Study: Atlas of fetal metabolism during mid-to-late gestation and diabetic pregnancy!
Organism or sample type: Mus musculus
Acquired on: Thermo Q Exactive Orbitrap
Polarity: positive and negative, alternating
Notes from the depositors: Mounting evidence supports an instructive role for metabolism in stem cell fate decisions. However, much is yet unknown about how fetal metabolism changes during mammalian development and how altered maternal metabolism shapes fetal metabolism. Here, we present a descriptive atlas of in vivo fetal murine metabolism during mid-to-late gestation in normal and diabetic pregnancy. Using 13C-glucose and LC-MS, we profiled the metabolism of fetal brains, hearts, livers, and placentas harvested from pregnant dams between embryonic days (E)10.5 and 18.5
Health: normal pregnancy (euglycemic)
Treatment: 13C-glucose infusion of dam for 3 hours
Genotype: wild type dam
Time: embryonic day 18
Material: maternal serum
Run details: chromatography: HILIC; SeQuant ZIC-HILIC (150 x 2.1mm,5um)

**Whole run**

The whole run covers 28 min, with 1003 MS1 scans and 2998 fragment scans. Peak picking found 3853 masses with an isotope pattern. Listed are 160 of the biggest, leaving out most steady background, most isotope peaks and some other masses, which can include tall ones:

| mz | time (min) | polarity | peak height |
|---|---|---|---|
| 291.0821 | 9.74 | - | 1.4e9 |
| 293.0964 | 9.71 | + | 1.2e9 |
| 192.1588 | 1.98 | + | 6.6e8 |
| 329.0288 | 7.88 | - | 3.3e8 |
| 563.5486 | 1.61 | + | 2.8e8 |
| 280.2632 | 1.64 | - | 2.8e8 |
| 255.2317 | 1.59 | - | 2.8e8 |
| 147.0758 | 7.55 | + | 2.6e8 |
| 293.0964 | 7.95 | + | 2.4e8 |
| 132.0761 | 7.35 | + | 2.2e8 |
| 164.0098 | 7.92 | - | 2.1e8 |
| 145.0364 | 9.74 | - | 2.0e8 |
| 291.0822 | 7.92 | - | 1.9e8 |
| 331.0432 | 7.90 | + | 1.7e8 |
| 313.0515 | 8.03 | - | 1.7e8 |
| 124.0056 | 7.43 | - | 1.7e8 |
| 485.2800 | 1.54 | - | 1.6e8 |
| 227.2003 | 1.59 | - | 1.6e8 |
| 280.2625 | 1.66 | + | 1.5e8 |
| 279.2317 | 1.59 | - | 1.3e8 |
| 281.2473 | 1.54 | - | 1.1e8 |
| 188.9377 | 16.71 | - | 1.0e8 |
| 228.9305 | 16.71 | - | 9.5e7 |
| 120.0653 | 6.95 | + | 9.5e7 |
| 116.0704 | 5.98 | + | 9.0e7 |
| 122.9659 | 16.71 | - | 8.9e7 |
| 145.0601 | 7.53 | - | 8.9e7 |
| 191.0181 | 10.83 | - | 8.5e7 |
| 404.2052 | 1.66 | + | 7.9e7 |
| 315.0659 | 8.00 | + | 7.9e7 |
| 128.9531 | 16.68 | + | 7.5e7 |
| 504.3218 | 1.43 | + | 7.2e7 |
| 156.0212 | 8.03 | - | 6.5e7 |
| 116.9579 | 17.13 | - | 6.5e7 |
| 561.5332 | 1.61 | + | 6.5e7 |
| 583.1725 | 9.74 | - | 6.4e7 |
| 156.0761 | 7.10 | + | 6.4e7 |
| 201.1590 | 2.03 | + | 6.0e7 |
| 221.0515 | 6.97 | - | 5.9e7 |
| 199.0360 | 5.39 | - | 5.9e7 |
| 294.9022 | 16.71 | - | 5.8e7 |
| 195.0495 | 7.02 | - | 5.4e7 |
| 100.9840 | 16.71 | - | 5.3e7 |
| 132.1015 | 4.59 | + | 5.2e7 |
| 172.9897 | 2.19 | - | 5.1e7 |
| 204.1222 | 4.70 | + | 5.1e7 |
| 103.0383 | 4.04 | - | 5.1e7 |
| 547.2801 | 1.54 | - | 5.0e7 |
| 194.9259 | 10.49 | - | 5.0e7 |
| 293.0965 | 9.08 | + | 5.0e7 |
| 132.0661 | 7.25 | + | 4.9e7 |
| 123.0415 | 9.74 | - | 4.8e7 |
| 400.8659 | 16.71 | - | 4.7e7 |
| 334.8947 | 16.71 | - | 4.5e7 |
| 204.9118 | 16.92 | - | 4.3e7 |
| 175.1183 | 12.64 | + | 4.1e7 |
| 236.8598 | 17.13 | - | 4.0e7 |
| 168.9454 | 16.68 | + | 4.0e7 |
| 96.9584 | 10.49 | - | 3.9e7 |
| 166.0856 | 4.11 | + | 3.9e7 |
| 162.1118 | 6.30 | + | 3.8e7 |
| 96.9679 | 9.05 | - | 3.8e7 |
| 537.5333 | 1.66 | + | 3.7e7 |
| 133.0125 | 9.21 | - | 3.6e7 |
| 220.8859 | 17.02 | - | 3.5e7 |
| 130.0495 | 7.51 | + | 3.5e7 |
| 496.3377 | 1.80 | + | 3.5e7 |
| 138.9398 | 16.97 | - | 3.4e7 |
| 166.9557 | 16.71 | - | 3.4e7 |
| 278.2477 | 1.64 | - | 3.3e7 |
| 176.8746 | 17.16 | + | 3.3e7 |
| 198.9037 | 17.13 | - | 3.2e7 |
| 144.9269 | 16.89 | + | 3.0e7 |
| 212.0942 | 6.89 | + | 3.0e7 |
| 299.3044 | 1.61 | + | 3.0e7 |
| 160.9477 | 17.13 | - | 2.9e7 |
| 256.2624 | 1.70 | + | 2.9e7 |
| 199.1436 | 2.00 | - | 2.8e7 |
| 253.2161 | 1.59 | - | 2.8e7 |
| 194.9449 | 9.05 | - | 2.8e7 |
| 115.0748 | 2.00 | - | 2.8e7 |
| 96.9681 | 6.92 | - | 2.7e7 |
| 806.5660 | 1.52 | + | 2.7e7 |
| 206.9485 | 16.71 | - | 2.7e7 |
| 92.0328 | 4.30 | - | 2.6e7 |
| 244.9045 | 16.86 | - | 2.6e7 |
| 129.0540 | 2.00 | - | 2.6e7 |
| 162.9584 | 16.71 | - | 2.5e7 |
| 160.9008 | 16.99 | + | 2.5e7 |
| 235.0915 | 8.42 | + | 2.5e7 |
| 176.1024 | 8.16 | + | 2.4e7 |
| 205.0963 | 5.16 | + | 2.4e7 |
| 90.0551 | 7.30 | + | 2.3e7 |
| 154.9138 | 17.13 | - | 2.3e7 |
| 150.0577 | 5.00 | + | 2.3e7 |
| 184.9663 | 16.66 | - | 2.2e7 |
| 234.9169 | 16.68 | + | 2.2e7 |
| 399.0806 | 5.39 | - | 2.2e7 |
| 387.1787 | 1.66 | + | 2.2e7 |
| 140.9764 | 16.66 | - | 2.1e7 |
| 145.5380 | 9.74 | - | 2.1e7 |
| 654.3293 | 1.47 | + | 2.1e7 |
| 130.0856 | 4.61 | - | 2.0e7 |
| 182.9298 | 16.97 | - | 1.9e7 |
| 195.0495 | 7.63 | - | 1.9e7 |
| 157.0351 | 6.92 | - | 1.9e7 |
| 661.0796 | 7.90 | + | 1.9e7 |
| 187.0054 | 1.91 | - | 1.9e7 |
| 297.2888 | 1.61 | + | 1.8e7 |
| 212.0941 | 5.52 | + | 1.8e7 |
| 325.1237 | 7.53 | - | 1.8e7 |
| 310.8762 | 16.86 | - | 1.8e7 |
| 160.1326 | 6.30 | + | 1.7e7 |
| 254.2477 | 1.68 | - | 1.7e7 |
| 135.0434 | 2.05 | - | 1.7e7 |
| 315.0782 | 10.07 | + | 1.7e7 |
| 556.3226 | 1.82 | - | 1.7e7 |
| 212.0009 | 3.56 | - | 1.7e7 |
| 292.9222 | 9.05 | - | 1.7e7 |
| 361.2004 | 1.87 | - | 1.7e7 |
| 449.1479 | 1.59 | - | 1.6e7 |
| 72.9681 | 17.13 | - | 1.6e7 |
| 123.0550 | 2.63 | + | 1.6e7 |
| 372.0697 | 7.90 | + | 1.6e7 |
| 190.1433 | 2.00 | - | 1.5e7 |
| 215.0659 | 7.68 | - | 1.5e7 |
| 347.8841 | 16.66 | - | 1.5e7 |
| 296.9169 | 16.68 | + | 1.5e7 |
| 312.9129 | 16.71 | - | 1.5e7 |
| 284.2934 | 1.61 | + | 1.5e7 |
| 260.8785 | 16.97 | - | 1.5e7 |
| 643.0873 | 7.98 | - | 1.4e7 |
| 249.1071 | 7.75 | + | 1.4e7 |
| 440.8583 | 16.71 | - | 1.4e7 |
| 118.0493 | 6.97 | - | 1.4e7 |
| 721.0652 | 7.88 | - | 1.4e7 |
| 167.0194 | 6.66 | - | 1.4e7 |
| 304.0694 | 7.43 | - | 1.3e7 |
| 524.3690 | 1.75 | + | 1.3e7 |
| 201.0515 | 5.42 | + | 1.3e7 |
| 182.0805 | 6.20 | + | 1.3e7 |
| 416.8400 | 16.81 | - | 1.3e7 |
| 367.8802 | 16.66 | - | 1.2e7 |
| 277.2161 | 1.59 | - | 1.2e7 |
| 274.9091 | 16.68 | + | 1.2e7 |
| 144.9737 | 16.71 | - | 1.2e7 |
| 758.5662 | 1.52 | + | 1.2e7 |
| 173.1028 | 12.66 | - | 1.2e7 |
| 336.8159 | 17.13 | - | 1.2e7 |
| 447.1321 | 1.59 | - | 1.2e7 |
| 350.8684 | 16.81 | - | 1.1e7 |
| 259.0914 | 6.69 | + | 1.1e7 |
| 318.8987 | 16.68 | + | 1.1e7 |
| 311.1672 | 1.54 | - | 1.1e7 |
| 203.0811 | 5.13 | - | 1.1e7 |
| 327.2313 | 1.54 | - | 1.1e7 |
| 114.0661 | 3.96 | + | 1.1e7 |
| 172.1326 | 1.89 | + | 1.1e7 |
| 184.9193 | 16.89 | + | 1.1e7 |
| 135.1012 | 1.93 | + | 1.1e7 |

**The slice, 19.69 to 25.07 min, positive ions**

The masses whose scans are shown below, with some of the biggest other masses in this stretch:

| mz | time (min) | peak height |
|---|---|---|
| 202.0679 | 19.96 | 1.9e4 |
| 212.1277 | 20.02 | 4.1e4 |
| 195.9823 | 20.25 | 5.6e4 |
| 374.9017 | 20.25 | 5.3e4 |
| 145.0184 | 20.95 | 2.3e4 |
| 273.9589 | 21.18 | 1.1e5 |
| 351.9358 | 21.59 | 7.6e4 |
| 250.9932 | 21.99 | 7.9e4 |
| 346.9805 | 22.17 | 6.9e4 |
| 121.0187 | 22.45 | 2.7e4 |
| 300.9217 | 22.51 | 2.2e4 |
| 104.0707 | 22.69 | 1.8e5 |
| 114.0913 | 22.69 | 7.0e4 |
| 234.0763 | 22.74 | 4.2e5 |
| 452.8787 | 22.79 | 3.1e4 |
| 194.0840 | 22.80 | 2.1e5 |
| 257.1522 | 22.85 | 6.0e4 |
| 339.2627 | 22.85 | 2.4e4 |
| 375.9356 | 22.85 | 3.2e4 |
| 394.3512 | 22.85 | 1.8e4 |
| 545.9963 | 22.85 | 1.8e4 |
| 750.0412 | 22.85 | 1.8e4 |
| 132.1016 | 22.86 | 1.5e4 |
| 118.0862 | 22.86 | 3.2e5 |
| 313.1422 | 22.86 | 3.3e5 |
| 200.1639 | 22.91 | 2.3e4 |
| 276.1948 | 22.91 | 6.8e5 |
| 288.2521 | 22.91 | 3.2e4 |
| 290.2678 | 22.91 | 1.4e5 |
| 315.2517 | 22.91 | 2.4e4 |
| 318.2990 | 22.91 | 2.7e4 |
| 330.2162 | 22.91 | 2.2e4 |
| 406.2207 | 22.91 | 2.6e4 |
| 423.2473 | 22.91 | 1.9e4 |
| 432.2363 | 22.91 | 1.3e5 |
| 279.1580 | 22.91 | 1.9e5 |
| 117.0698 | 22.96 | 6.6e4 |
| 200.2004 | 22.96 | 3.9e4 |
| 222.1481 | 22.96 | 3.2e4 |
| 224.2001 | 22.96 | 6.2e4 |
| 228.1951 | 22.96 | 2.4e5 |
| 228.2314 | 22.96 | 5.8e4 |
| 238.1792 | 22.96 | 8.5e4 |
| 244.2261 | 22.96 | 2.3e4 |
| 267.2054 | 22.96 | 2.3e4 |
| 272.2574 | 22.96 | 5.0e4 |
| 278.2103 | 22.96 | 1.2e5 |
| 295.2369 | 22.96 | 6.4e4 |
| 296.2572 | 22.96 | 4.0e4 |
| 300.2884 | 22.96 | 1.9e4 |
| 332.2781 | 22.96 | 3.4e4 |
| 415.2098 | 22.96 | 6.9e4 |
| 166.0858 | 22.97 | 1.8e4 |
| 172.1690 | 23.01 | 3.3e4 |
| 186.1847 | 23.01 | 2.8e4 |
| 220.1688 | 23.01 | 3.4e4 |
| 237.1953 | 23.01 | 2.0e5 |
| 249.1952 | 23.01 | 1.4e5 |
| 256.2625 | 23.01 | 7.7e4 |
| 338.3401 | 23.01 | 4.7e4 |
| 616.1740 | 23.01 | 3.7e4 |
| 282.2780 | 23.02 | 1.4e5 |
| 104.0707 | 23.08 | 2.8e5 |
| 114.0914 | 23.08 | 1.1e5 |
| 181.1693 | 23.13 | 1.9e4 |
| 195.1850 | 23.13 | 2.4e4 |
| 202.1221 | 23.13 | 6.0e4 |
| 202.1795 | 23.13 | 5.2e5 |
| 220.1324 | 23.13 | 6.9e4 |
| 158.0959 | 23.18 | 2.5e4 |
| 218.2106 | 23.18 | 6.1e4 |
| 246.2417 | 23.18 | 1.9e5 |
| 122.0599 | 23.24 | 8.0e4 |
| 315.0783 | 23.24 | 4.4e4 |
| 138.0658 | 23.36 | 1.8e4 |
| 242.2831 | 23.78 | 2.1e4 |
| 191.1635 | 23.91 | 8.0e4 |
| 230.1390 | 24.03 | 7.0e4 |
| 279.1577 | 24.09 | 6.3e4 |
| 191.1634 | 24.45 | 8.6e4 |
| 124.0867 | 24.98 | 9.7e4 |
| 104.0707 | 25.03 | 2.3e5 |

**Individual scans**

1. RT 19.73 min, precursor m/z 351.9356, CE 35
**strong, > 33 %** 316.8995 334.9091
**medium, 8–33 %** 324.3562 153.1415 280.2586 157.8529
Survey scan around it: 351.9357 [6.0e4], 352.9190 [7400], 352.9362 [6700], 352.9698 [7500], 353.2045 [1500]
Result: Ranked ion formulas (unconfirmed): C14H8BrClNO3+ 0.10. Mass differences fit NH3 to 334.9091, H2O + NH3 to 316.8995.

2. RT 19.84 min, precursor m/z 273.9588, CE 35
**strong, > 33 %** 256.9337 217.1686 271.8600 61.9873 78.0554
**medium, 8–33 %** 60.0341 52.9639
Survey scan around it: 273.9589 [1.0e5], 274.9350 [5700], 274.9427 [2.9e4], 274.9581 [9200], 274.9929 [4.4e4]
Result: Reads as inorganic or metal-containing ion.

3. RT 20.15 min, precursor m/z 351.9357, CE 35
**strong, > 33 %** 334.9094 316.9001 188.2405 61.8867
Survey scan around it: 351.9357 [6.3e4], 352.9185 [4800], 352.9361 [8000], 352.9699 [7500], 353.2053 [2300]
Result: Reads as inorganic or metal-containing ion. This scan alone may not settle the call.

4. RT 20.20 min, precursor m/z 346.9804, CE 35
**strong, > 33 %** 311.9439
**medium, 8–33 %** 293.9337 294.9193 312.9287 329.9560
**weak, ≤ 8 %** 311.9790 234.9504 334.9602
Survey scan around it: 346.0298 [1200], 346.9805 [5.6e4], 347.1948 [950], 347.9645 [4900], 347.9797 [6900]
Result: Reads as inorganic or metal-containing ion.

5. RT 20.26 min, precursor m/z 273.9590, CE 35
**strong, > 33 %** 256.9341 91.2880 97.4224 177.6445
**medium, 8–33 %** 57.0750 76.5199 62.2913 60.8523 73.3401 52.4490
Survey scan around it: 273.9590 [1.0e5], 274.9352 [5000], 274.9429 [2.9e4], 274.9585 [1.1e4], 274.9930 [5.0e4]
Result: Best ion formula, uncertain: C5H6ClN5NaOS2+. This scan alone may not settle the call. Some main peaks are unassigned, so the spectrum may be mixed.

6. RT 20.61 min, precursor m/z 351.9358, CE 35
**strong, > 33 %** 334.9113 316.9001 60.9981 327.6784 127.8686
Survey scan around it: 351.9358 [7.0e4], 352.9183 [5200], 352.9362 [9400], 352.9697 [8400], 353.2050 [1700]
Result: Reads as inorganic or metal-containing ion.

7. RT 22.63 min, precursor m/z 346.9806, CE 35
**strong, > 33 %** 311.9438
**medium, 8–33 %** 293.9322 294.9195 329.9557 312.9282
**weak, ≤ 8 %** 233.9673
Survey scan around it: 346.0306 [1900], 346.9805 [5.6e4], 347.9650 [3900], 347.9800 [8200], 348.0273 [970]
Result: Reads as inorganic or metal-containing ion.

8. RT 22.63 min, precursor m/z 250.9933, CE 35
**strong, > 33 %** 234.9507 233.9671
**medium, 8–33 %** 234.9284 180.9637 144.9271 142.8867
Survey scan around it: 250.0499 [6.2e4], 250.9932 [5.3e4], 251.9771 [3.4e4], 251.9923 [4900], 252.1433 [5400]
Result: Reads as inorganic or metal-containing ion.

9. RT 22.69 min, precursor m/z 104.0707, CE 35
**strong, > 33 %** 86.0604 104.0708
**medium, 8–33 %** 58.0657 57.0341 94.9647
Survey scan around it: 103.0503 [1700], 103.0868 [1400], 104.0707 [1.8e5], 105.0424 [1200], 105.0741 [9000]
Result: Tentatively 3-aminoisobutanoic acid, CC(CN)C(=O)O (C4H9NO2, [M+H]+).
Assigned peaks: 57.0341 = C3H5O+ loss of CH5NO; 58.0657 = C3H8N+ loss of CH2O2; 86.0604 = C4H8NO+ loss of H2O; 104.0708 = C4H10NO2+ (precursor)
Structure candidates for C4H9NO2 [M+H]+, most likely first: 3-aminoisobutanoic acid, CC(CN)C(=O)O 62%; other 38%

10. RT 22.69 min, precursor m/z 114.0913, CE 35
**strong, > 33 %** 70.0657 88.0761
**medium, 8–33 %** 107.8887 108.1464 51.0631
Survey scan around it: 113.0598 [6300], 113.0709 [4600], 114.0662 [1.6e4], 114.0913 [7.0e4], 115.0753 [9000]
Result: Ion C6H12NO+, likely [M+H]+ of C6H11NO; structure open.
Assigned peaks: 70.0657 = C4H8N+ loss of C2H4O; 88.0761 = C4H10NO+ loss of C2H2
Structure candidates for C6H11NO [M+H]+, most likely first: 2,4,5-trimethyl-2,5-dihydro-1,3-oxazole, CC1=NC(C)OC1C 26%; other 74%

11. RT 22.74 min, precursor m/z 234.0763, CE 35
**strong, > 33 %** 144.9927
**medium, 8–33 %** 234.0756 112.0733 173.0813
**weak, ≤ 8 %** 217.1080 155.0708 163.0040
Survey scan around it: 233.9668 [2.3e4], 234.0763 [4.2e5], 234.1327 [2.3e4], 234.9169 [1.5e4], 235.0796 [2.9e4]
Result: Tentatively C[N+](C)(CCO)CCCS(=O)(=O)[O-] (C7H17NO4S, [M+Na]+).
Assigned peaks: 112.0733 = C4H11NNaO+; 144.9927 = C3H6NaO3S+ loss of C4H11NO; 163.0040 = C3H8NaO4S+ loss of C4H9N; 234.0756 = C7H17NNaO4S+ (precursor)
Structure candidates for C7H17NO4S [M+Na]+, most likely first: C[N+](C)(CCO)CCCS(=O)(=O)[O-] 59%; other 41%

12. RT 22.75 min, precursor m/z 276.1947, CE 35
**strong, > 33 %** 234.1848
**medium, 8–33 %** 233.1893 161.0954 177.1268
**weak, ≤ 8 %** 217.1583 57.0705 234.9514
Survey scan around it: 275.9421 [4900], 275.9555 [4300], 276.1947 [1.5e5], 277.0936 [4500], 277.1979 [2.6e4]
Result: Ion formula C17H26NO2+; adduct and structure open.
Assigned peaks: 161.0954 = C11H13O+; 177.1268 = C12H17O+ loss of C5H9NO; 217.1583 = C15H21O+ loss of C2H5NO; 233.1893 = C16H25O+ loss of HNCO; 234.1848 = C15H24NO+ loss of C2H2O
Structure candidates for C17H25NO2 [M+H]+, most likely first: CC(C)(C)c1cc(C2CC(=O)N2)cc(C(C)(C)C)c1O (in silico) 10%; 3-(3,5-ditert-butyl-2-hydroxyphenyl)prop-2-enamide, CC(C)(C)c1cc(C=CC(N)=O)c(O)c(C(C)(C)C)c1 3%; other 87%

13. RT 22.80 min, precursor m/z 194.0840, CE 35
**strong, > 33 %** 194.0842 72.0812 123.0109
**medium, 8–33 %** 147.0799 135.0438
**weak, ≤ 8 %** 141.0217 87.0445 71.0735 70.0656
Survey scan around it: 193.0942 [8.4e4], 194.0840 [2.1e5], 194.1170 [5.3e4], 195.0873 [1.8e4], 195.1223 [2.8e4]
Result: Best ion formula, uncertain: C7H16NO3S+.
Assigned peaks: 70.0656 = C4H8N+; 72.0812 = C4H10N+; 87.0445 = C4H7O2+; 123.0109 = C3H7O3S+ loss of C4H9N; 194.0842 = C7H16NO3S+ (precursor)

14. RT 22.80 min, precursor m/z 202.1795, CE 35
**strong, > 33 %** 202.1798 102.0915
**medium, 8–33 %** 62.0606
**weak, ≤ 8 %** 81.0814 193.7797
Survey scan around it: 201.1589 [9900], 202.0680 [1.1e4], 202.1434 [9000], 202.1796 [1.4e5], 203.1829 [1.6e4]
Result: [M+H]+ of C11H23NO2, probably 4-Hydroxy-1-(2-hydroxyethyl)-2,2,6,6-tetramethylpiperidine, CC1(C)CC(O)CC(C)(C)N1CCO.
Assigned peaks: 62.0606 = C2H8NO+; 102.0915 = C5H12NO+; 202.1798 = C11H24NO2+ (precursor)
Structure candidates for C11H23NO2 [M+H]+, most likely first: 4-Hydroxy-1-(2-hydroxyethyl)-2,2,6,6-tetramethylpiperidine, CC1(C)CC(O)CC(C)(C)N1CCO 77%; other 23%

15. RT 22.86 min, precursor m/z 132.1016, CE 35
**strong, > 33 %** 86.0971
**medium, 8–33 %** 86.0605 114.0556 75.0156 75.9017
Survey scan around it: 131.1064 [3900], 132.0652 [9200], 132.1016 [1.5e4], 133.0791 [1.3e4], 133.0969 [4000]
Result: Ion C6H14NO2+, likely [M+H]+ of C6H13NO2; structure open.
Assigned peaks: 86.0605 = C4H8NO+ loss of C2H6O; 86.0971 = C5H12N+ loss of CH2O2
Structure candidates for C6H13NO2 [M+H]+, most likely first: Isoleucine, CCC(C)C(N)C(=O)O 27%; Leucine, CC(C)CC(N)C(=O)O 4%; 2-(propylamino)propanoic acid, CCCNC(C)C(=O)O 3%; other 66%

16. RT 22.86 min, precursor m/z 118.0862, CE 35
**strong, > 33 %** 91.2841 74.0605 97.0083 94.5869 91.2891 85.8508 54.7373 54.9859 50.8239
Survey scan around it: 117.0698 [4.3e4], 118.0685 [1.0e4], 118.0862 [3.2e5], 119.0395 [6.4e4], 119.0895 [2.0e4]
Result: Best ion formula, uncertain: C5H12NO2+. Some main peaks are unassigned, so the spectrum may be mixed.

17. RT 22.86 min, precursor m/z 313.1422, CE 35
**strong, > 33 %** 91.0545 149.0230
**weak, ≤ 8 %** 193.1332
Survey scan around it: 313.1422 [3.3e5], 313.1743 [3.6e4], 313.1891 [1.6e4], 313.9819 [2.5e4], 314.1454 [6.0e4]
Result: Likely Benzyl butyl phthalate, CCCCOC(=O)c1ccccc1C(=O)OCc1ccccc1 or a close isomer (C19H20O4, [M+H]+).
Assigned peaks: 91.0545 = C7H7+; 149.0230 = C8H5O3+

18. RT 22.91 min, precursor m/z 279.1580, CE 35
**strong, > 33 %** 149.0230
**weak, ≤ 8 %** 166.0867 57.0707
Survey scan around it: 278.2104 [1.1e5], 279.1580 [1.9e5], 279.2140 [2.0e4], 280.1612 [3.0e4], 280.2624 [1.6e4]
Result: Tentatively MEHP, CCCCC(CC)COC(=O)c1ccccc1C(=O)O (C16H22O4, [M+H]+).
Assigned peaks: 149.0230 = C8H5O3+
Structure candidates for C16H22O4 [M+H]+, most likely first: MEHP, CCCCC(CC)COC(=O)c1ccccc1C(=O)O 64%; Octyl hydrogen phthalate, CCCCCCCCOC(=O)c1ccccc1C(=O)O 4%; other 32%

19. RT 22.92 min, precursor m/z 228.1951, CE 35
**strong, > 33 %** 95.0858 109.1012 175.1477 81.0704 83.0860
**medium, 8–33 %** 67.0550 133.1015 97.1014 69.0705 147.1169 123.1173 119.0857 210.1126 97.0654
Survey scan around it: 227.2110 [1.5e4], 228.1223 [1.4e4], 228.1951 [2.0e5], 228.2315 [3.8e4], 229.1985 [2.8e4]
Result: Ion formula C13H26NO2+; adduct and structure open.
Assigned peaks: 67.0550 = C5H7+; 69.0705 = C5H9+; 81.0704 = C6H9+; 83.0860 = C6H11+; 95.0858 = C7H11+; 97.0654 = C6H9O+; 97.1014 = C7H13+; 109.1012 = C8H13+; 119.0857 = C9H11+; 123.1173 = C9H15+; 133.1015 = C10H13+; 147.1169 = C11H15+; 175.1477 = C13H19+ loss of 2 H2O + NH3

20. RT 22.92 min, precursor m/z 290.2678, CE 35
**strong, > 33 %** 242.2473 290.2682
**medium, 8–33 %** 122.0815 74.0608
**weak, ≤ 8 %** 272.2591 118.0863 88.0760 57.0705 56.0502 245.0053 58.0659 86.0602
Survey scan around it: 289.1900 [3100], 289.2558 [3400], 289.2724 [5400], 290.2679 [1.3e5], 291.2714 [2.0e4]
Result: Ion C16H36NO3+, likely [M+H]+ of C16H35NO3; structure open.
Assigned peaks: 56.0502 = C3H6N+; 57.0705 = C4H9+; 74.0608 = C3H8NO+; 88.0760 = C4H10NO+; 118.0863 = C5H12NO2+; 122.0815 = C4H12NO3+; 242.2473 = C15H32NO+ loss of CH4O2; 272.2591 = C16H34NO2+ loss of H2O; 290.2682 = C16H36NO3+ (precursor)
Structure candidates for C16H35NO3 [M+H]+, most likely first: N,N-bis(2-hydroxyethyl)dodecan-1-amine oxide, CCCCCCCCCCCC[N+]([O-])(CCO)CCO 49%; other 51%

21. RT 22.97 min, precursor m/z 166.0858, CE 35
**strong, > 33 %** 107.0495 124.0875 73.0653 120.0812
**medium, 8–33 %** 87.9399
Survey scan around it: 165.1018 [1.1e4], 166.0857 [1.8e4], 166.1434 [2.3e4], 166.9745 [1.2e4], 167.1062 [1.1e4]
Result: Ion C9H12NO2+, likely [M+H]+ of C9H11NO2; structure open. The spectrum may be mixed.
Assigned peaks: 73.0653 = C4H9O+ loss of C5H3NO; 107.0495 = C7H7O+ loss of C2H5NO; 120.0812 = C8H10N+ loss of CH2O2
Structure candidates for C9H11NO2 [M+H]+, most likely first: Phenylalanine, NC(Cc1ccccc1)C(=O)O 27%; N-(3-acetylcyclopenta-2,4-dien-1-yl)acetamide, CC(=O)NC1C=CC(C(C)=O)=C1 5%; other 68%

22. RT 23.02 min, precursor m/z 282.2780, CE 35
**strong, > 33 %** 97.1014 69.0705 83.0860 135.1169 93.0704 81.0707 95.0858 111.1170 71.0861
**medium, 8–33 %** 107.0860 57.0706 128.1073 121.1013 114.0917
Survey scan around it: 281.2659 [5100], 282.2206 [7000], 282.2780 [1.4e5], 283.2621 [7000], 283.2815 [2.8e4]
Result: Ion C18H36NO+, likely [M+H]+ of C18H35NO; structure open. Class: Fatty Acyls.
Assigned peaks: 57.0706 = C4H9+; 69.0705 = C5H9+; 71.0861 = C5H11+; 81.0707 = C6H9+; 83.0860 = C6H11+; 93.0704 = C7H9+; 95.0858 = C7H11+; 97.1014 = C7H13+; 107.0860 = C8H11+; 111.1170 = C8H15+; 114.0917 = C6H12NO+; 121.1013 = C9H13+; 128.1073 = C7H14NO+; 135.1169 = C10H15+

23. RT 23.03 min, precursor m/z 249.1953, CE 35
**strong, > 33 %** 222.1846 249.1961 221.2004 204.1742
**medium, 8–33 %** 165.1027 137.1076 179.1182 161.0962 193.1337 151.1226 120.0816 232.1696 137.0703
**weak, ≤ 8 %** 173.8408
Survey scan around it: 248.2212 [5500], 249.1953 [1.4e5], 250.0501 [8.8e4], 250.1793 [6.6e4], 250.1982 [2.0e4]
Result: Ion formula C15H25N2O+; adduct and structure open.
Assigned peaks: 120.0816 = C8H10N+; 137.0703 = C7H9N2O+; 137.1076 = C8H13N2+; 151.1226 = C9H15N2+ loss of C6H10O; 161.0962 = C11H13O+ loss of C4H12N2; 165.1027 = C9H13N2O+ loss of C6H12; 179.1182 = C10H15N2O+ loss of C5H10; 193.1337 = C11H17N2O+ loss of C4H8; 204.1742 = C14H22N+ loss of CH3NO; 221.2004 = C14H25N2+ loss of CO; 222.1846 = C14H24NO+ loss of HCN; 232.1696 = C15H22NO+ loss of NH3; 249.1961 = C15H25N2O+ (precursor)

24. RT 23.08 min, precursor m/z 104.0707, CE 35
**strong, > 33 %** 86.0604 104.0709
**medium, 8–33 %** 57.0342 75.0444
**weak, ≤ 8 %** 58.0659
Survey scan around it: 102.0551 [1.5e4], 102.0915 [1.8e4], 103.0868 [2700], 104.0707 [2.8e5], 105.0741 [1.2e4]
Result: Tentatively 3-aminoisobutanoic acid, CC(CN)C(=O)O (C4H9NO2, [M+H]+).
Assigned peaks: 57.0342 = C3H5O+ loss of CH5NO; 58.0659 = C3H8N+ loss of CH2O2; 75.0444 = C3H7O2+ loss of CH3N; 86.0604 = C4H8NO+ loss of H2O; 104.0709 = C4H10NO2+ (precursor)
Structure candidates for C4H9NO2 [M+H]+, most likely first: 3-aminoisobutanoic acid, CC(CN)C(=O)O 62%; other 38%

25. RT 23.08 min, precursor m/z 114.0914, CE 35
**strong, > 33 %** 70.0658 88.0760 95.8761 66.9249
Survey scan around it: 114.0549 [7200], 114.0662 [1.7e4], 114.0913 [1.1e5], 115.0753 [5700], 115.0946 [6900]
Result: Best ion formula, uncertain: C6H12NO+.
Assigned peaks: 70.0658 = C4H8N+ loss of C2H4O; 88.0760 = C4H10NO+ loss of C2H2

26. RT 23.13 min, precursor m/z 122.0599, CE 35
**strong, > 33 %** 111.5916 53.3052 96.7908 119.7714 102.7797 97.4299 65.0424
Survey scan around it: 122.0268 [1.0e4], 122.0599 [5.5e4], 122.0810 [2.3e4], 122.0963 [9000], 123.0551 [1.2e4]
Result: Best ion formula, uncertain: C7H8NO+. This scan alone may not settle the call. Some main peaks are unassigned, so the spectrum may be mixed.

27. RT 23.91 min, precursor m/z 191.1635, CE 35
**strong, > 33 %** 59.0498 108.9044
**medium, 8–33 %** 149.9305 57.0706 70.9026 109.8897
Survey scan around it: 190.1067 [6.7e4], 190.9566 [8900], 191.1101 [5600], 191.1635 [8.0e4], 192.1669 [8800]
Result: Ion C10H23O3+, likely [M+H]+ of C10H22O3; structure open.
Assigned peaks: 57.0706 = C4H9+; 59.0498 = C3H7O+
Structure candidates for C10H22O3 [M+H]+, most likely first: 1-(1-butoxypropan-2-yloxy)propan-2-ol, CCCCOCC(C)OCC(C)O 19%; 2-(2-butoxypropoxy)propan-1-ol, CCCCOC(C)COC(C)CO 3%; other 78%

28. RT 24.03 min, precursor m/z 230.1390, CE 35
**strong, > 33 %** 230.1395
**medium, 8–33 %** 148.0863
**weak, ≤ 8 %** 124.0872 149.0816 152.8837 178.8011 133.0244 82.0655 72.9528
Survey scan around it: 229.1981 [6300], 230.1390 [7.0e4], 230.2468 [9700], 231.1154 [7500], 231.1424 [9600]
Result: Ion formula C12H16N5+; adduct and structure open.
Assigned peaks: 82.0655 = C5H8N+; 124.0872 = C6H10N3+; 148.0863 = C8H10N3+ loss of C4H6N2; 149.0816 = C7H9N4+ loss of C5H7N; 230.1395 = C12H16N5+ (precursor)

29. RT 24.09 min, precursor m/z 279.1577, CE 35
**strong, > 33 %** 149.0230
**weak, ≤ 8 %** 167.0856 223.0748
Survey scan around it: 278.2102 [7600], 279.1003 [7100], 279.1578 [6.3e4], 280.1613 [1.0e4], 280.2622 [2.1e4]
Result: Ion C16H23O4+, likely [M+H]+ of C16H22O4; structure open.
Assigned peaks: 149.0230 = C8H5O3+; 167.0856 = C13H11+
Structure candidates for C16H22O4 [M+H]+, most likely first: Dibutyl phthalate, CCCCOC(=O)c1ccccc1C(=O)OCCCC 29%; Diisobutyl phthalate, CC(C)COC(=O)c1ccccc1C(=O)OCC(C)C 9%; Octyl hydrogen phthalate, CCCCCCCCOC(=O)c1ccccc1C(=O)O 4%; other 58%

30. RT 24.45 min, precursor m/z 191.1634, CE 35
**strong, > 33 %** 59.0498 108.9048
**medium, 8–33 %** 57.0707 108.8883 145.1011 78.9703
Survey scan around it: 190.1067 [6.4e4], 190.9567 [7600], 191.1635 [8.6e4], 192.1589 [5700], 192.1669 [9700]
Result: Ion C10H23O3+, likely [M+H]+ of C10H22O3; structure open.
Assigned peaks: 57.0707 = C4H9+; 59.0498 = C3H7O+

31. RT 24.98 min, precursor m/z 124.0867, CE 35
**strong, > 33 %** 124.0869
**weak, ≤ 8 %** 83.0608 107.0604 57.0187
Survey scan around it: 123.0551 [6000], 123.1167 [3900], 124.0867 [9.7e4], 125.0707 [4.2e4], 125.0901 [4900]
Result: Ion formula C6H10N3+; adduct and structure open.
Assigned peaks: 83.0608 = C4H7N2+ loss of C2H3N; 107.0604 = C6H7N2+ loss of NH3; 124.0869 = C6H10N3+ (precursor)

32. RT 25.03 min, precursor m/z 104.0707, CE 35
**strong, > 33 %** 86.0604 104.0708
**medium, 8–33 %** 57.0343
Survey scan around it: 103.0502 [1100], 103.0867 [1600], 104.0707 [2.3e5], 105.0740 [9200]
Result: Ion formula C4H10NO2+; adduct and structure open.
Assigned peaks: 57.0343 = C3H5O+ loss of CH5NO; 86.0604 = C4H8NO+ loss of H2O; 104.0708 = C4H10NO2+ (precursor)

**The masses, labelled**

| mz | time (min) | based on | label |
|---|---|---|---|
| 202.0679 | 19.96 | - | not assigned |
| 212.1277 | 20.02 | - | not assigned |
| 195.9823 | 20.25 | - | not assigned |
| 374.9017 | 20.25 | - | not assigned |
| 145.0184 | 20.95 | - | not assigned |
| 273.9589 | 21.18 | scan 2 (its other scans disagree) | probably an inorganic or metal-containing ion |
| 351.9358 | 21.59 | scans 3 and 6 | probably an inorganic or metal-containing ion |
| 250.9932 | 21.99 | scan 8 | probably an inorganic or metal-containing ion |
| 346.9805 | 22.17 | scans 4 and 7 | probably an inorganic or metal-containing ion |
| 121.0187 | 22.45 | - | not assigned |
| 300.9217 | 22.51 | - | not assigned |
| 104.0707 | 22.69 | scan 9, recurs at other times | tentatively 3-aminoisobutanoic acid, C4H9NO2 [M+H]+ (perhaps background, or a peak's tail) |
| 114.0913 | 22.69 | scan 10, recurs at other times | probably C6H11NO [M+H]+ (perhaps background, or a peak's tail) |
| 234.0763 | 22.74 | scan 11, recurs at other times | tentatively C[N+](C)(CCO)CCCS(=O)(=O)[O-], C7H17NO4S [M+Na]+, usually a lab contaminant (perhaps background, or a peak's tail) |
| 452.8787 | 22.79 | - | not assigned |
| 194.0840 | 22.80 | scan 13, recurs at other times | tentatively C7H16NO3S+ (perhaps background, or a peak's tail) |
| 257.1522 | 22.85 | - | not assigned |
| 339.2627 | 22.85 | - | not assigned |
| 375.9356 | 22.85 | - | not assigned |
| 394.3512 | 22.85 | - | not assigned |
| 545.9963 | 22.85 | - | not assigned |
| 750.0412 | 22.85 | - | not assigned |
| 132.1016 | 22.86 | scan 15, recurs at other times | probably C6H13NO2 [M+H]+ (perhaps background, or a peak's tail) |
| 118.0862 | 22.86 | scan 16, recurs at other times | tentatively C5H12NO2+ (the spectrum may be mixed) (perhaps background, or a peak's tail) |
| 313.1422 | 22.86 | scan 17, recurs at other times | likely Benzyl butyl phthalate or an isomer, C19H20O4 [M+H]+, usually a lab contaminant (perhaps background, or a peak's tail) |
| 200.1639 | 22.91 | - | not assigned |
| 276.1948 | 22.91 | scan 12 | C17H26NO2+ |
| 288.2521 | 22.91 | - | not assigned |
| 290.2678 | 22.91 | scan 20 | probably C16H35NO3 [M+H]+ |
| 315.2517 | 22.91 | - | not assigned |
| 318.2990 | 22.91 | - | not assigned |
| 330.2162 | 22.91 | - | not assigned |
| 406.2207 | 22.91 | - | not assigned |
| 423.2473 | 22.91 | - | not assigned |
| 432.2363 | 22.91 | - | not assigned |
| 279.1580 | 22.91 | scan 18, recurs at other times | tentatively MEHP, C16H22O4 [M+H]+, usually a lab contaminant (perhaps background, or a peak's tail) |
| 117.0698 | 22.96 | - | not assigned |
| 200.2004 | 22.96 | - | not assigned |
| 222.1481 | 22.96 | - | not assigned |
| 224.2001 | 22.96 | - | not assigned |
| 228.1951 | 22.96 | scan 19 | C13H26NO2+ |
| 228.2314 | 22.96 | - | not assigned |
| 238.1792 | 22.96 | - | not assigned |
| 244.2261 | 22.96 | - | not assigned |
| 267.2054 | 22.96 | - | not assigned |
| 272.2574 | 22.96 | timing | probably [M+H-H2O]+ of the molecule that gives 290.2678 (C16H35NO3) |
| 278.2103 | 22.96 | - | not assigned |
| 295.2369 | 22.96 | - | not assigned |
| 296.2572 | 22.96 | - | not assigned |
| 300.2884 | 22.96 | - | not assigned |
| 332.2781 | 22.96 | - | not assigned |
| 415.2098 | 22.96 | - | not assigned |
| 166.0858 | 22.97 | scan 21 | probably C9H11NO2 [M+H]+ (the spectrum may be mixed) |
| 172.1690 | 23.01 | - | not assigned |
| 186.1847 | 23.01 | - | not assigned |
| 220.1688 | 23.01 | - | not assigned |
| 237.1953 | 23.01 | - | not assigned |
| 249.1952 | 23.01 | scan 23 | C15H25N2O+ |
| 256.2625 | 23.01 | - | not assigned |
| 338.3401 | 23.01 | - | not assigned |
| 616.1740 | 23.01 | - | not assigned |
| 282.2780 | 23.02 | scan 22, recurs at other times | probably C18H35NO [M+H]+ (perhaps background, or a peak's tail) |
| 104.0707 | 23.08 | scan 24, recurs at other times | tentatively 3-aminoisobutanoic acid, C4H9NO2 [M+H]+ (perhaps background, or a peak's tail) |
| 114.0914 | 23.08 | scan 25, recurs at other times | tentatively C6H12NO+ (perhaps background, or a peak's tail) |
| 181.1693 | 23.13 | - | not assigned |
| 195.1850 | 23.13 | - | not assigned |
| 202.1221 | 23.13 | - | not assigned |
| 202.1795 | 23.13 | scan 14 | likely 4-Hydroxy-1-(2-hydroxyethyl)-2,2,6,6-tetramethylpiperidine, C11H23NO2 [M+H]+, usually a lab contaminant |
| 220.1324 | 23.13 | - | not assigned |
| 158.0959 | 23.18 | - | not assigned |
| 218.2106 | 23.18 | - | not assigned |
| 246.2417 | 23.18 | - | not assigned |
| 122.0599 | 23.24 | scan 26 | tentatively C7H8NO+ (the spectrum may be mixed) |
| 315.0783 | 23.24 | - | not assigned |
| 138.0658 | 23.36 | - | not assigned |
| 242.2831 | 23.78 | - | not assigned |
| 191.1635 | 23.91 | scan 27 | probably C10H22O3 [M+H]+ |
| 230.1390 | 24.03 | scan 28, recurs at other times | C12H16N5+ (perhaps background, or a peak's tail) |
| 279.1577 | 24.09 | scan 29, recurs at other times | probably C16H22O4 [M+H]+ (perhaps background, or a peak's tail) |
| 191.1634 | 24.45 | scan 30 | probably C10H22O3 [M+H]+ |
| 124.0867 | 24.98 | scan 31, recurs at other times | C6H10N3+ (perhaps background, or a peak's tail) |
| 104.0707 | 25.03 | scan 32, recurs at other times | C4H10NO2+ (perhaps background, or a peak's tail) |

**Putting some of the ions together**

- At 22.91 min, 2 masses probably come from one molecule, C16H35NO3: 290.2678 [M+H]+ and 272.2574 [M+H-H2O]+.